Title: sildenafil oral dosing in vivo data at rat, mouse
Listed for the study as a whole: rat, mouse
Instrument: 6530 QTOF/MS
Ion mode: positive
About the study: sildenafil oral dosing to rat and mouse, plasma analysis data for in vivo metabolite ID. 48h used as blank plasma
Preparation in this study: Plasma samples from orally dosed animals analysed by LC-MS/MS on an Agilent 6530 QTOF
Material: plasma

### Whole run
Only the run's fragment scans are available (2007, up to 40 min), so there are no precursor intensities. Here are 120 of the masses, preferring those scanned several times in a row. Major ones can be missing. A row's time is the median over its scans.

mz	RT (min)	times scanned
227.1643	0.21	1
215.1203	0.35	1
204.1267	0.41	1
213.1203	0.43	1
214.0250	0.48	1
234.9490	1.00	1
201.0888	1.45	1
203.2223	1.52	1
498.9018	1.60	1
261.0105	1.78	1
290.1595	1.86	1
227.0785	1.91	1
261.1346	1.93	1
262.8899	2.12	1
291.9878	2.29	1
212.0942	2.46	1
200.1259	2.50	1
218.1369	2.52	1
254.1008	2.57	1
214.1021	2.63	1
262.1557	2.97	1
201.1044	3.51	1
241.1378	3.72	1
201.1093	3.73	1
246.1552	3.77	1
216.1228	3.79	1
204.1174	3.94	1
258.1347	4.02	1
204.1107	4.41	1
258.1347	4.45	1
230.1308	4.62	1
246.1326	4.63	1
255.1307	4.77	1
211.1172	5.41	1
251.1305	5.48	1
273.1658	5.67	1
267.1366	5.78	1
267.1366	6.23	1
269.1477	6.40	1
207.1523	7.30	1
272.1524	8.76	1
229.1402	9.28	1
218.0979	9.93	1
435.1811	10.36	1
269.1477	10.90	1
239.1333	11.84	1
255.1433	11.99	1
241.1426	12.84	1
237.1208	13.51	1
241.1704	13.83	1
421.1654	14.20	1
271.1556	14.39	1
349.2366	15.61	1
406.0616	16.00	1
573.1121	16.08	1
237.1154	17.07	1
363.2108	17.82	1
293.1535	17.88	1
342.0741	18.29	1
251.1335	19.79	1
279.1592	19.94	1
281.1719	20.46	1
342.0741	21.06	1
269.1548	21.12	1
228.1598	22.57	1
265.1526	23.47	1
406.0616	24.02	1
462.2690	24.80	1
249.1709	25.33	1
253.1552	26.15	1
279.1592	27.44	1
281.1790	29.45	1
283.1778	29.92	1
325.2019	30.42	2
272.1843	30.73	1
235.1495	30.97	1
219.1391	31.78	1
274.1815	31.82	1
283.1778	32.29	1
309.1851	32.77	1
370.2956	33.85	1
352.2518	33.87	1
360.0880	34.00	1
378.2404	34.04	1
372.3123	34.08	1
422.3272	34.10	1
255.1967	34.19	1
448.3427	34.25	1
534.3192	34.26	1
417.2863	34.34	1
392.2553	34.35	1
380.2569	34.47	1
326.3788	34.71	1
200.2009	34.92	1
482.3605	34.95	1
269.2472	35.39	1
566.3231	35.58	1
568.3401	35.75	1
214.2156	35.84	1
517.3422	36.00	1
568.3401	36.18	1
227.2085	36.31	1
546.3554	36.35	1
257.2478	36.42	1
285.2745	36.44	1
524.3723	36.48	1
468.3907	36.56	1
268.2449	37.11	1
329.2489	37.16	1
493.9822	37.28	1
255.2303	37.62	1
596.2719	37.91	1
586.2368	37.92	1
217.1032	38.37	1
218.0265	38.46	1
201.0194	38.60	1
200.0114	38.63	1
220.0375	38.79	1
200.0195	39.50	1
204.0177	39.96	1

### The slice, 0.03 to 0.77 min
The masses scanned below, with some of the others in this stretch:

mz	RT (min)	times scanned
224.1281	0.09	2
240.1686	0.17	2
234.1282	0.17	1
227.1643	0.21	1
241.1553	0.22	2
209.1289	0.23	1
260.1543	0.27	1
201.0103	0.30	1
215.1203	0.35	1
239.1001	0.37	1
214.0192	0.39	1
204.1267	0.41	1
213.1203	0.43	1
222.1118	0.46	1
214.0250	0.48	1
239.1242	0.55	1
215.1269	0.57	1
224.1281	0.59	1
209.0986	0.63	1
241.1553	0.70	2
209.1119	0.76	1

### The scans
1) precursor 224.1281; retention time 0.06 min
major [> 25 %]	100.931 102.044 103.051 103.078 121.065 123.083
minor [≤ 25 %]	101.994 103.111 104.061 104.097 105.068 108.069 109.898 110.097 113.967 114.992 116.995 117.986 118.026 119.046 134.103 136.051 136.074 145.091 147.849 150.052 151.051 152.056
Best ion formula, uncertain: C12H18NO3+. Much of the strong signal is not assigned to this ion.

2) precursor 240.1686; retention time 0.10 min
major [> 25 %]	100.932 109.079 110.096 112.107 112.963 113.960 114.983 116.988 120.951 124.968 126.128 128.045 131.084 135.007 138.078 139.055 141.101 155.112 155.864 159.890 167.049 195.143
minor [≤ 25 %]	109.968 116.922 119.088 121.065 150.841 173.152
Small ions: 126.128 C8H16N+, 110.096 C7H12N+. No formula scored well. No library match.

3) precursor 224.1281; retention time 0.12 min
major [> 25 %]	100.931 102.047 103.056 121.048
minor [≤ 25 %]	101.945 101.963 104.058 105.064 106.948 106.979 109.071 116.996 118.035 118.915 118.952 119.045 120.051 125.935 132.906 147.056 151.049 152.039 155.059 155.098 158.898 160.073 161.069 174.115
Best ion formula, uncertain: C12H18NO3+. Much of the strong signal is not assigned to this ion.

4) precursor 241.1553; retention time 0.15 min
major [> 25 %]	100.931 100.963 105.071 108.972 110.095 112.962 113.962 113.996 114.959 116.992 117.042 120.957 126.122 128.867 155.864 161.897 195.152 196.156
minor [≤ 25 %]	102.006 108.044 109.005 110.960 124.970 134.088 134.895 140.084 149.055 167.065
Best ion formula, uncertain: C12H21N2O3+. This scan alone may not settle the call. Much of the strong signal is not assigned to this ion.

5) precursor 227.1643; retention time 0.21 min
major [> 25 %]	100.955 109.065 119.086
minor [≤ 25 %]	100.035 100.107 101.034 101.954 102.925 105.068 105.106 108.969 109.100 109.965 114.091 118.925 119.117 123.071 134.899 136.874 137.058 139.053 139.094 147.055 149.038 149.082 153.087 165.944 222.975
Best ion formula, uncertain: C13H23O3+. Much of the strong signal is not assigned to this ion.

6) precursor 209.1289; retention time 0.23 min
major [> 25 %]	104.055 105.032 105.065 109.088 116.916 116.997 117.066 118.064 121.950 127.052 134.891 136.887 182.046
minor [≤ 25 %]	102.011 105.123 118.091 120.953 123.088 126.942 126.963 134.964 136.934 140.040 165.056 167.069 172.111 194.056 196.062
Possibly a dimer of the ion at 105.065. Small ions: 117.066 C4H9N2O2+, 105.065 C3H9N2O2+. No formula scored well. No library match.

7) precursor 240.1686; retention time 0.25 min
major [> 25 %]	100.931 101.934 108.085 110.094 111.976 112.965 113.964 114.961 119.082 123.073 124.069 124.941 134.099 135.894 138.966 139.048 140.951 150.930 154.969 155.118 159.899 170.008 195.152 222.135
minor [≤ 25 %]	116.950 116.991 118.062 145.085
Small ions: 119.082 C4H11N2O2+. No formula scored well. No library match.

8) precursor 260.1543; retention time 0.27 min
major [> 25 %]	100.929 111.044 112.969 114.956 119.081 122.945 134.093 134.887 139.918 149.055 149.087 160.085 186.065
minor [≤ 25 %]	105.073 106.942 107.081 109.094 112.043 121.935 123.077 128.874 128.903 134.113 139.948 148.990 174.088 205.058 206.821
No formula scored well. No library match.

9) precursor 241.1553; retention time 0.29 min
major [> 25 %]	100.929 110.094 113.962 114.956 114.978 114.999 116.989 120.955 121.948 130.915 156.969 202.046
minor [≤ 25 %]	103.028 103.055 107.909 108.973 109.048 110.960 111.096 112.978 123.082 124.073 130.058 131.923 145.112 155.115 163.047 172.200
Best ion formula, uncertain: C12H21N2O3+. This scan alone may not settle the call. Much of the strong signal is not assigned to this ion.

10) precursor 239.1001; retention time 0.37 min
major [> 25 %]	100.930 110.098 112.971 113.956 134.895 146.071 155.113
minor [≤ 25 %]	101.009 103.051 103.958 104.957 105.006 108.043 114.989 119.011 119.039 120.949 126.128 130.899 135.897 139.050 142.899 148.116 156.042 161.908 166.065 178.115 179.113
Small ions: 146.071 C8H8N3+. No formula scored well. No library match.

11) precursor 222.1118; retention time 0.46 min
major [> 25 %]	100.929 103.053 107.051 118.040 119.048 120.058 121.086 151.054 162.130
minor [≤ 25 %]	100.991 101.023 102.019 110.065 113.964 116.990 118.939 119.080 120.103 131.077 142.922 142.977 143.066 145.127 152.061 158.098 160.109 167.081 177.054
Best ion formula, uncertain: C12H16NO3+.

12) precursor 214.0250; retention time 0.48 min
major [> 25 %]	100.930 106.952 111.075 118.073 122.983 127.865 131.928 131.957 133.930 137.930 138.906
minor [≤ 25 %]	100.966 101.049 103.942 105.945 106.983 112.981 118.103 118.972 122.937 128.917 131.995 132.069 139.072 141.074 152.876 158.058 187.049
Reads as inorganic or metal-containing ion. Confidence 0.65.

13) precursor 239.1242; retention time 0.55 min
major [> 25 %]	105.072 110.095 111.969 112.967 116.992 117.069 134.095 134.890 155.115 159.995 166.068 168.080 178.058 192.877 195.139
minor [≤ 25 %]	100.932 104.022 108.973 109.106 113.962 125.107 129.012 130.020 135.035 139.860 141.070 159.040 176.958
No formula scored well. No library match.

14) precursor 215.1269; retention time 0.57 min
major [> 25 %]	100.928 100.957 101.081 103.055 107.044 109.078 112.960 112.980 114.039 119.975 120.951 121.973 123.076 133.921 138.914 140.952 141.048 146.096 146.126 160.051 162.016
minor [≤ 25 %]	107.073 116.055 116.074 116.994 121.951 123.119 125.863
Small ions: 146.096 C10H12N+. No formula scored well. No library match.

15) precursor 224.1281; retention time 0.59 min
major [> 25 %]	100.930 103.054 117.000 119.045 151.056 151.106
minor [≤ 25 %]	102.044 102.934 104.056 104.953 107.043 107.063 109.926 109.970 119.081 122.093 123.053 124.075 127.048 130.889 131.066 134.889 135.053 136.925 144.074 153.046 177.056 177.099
Best ion formula, uncertain: C12H18NO3+. Much of the strong signal is not assigned to this ion.

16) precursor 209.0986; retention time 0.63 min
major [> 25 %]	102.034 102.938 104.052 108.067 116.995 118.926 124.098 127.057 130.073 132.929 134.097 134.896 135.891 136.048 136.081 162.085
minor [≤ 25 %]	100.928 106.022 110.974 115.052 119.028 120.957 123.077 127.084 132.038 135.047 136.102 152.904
Small ions: 134.097 C9H12N+. No formula scored well. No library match.

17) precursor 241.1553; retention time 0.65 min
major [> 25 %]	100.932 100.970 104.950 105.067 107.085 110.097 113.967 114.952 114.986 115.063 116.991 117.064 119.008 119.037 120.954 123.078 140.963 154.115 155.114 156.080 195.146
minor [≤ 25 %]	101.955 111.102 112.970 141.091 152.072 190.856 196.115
Best ion formula, uncertain: C12H21N2O3+. This scan alone may not settle the call. Much of the strong signal is not assigned to this ion.

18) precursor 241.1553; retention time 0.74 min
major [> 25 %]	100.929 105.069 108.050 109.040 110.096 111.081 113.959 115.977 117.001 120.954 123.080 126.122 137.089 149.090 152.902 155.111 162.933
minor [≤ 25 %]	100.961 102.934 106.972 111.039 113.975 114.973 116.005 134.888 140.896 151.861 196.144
Best ion formula, uncertain: C12H21N2O3+. This scan alone may not settle the call. Much of the strong signal is not assigned to this ion.

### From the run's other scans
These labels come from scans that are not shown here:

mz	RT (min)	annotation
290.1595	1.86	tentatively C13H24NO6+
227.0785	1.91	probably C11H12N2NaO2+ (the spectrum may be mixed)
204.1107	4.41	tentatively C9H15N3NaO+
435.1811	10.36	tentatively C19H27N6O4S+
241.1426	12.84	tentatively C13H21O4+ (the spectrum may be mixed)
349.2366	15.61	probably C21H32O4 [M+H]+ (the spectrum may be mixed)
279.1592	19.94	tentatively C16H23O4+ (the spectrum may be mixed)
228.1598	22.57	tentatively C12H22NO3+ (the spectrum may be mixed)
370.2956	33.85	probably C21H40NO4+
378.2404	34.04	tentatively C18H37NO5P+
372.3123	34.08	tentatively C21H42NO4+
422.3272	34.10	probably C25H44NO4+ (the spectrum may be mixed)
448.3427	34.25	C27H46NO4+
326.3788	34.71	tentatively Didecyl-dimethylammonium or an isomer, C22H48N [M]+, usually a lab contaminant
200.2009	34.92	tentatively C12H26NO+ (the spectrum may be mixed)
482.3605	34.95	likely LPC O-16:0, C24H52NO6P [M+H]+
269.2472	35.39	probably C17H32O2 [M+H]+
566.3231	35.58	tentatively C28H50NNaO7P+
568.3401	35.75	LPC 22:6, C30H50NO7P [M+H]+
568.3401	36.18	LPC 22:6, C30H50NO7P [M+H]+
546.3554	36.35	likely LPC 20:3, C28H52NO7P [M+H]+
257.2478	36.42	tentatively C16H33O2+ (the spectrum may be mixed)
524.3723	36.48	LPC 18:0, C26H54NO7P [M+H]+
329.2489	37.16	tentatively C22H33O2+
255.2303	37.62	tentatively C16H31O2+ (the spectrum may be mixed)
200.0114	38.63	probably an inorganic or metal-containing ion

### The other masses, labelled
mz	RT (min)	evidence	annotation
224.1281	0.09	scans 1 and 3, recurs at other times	tentatively C12H18NO3+ (the spectrum may be mixed) (perhaps background, or a peak's tail)
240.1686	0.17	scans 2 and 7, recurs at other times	unknown (perhaps background, or a peak's tail)
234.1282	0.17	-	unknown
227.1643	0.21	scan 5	tentatively C13H23O3+ (the spectrum may be mixed)
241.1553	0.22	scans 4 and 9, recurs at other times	tentatively C12H21N2O3+ (the spectrum may be mixed) (perhaps background, or a peak's tail)
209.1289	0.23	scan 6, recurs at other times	unknown (perhaps background, or a peak's tail)
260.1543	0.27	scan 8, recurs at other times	unknown (perhaps background, or a peak's tail)
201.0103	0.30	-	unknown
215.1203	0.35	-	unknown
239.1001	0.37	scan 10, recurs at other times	unknown (perhaps background, or a peak's tail)
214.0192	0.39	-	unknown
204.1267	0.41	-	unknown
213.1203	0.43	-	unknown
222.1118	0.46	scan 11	tentatively C12H16NO3+
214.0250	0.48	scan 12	probably an inorganic or metal-containing ion
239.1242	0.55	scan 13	unknown
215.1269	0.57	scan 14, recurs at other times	unknown (perhaps background, or a peak's tail)
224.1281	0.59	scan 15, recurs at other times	tentatively C12H18NO3+ (the spectrum may be mixed) (perhaps background, or a peak's tail)
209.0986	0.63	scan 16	unknown
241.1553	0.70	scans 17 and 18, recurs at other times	tentatively C12H21N2O3+ (the spectrum may be mixed) (perhaps background, or a peak's tail)
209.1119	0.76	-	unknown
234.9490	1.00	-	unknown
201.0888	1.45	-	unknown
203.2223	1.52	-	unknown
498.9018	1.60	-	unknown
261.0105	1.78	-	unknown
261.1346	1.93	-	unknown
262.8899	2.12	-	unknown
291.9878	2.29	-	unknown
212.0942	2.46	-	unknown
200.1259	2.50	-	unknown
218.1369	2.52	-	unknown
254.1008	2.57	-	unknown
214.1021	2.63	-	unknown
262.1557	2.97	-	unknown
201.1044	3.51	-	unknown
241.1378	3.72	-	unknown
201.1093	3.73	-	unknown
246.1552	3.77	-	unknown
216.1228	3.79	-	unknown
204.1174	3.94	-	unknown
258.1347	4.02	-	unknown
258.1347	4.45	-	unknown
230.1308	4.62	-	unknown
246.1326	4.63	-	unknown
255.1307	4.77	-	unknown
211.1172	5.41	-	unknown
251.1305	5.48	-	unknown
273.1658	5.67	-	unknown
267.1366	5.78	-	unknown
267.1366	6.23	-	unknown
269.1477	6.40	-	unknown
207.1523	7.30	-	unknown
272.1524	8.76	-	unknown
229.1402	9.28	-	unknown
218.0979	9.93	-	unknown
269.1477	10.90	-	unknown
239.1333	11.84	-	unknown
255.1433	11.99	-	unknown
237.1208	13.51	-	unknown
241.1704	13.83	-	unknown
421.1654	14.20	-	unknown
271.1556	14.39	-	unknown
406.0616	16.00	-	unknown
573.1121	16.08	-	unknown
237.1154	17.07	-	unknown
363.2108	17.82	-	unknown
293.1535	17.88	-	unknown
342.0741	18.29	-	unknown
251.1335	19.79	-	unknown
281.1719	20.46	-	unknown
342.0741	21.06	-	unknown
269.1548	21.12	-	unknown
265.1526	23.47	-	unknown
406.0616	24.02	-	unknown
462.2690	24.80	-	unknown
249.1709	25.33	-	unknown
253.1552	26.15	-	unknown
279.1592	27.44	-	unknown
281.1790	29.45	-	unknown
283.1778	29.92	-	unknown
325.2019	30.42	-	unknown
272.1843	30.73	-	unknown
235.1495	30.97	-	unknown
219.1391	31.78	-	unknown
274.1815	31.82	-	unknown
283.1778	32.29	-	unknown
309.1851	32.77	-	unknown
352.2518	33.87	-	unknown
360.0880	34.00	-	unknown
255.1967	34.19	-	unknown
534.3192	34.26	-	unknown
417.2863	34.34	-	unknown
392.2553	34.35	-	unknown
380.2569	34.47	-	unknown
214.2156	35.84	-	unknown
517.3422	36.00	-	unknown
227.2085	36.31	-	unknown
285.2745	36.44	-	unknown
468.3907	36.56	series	probably an ethoxylated polymer, one of a series with steps of C2H4O
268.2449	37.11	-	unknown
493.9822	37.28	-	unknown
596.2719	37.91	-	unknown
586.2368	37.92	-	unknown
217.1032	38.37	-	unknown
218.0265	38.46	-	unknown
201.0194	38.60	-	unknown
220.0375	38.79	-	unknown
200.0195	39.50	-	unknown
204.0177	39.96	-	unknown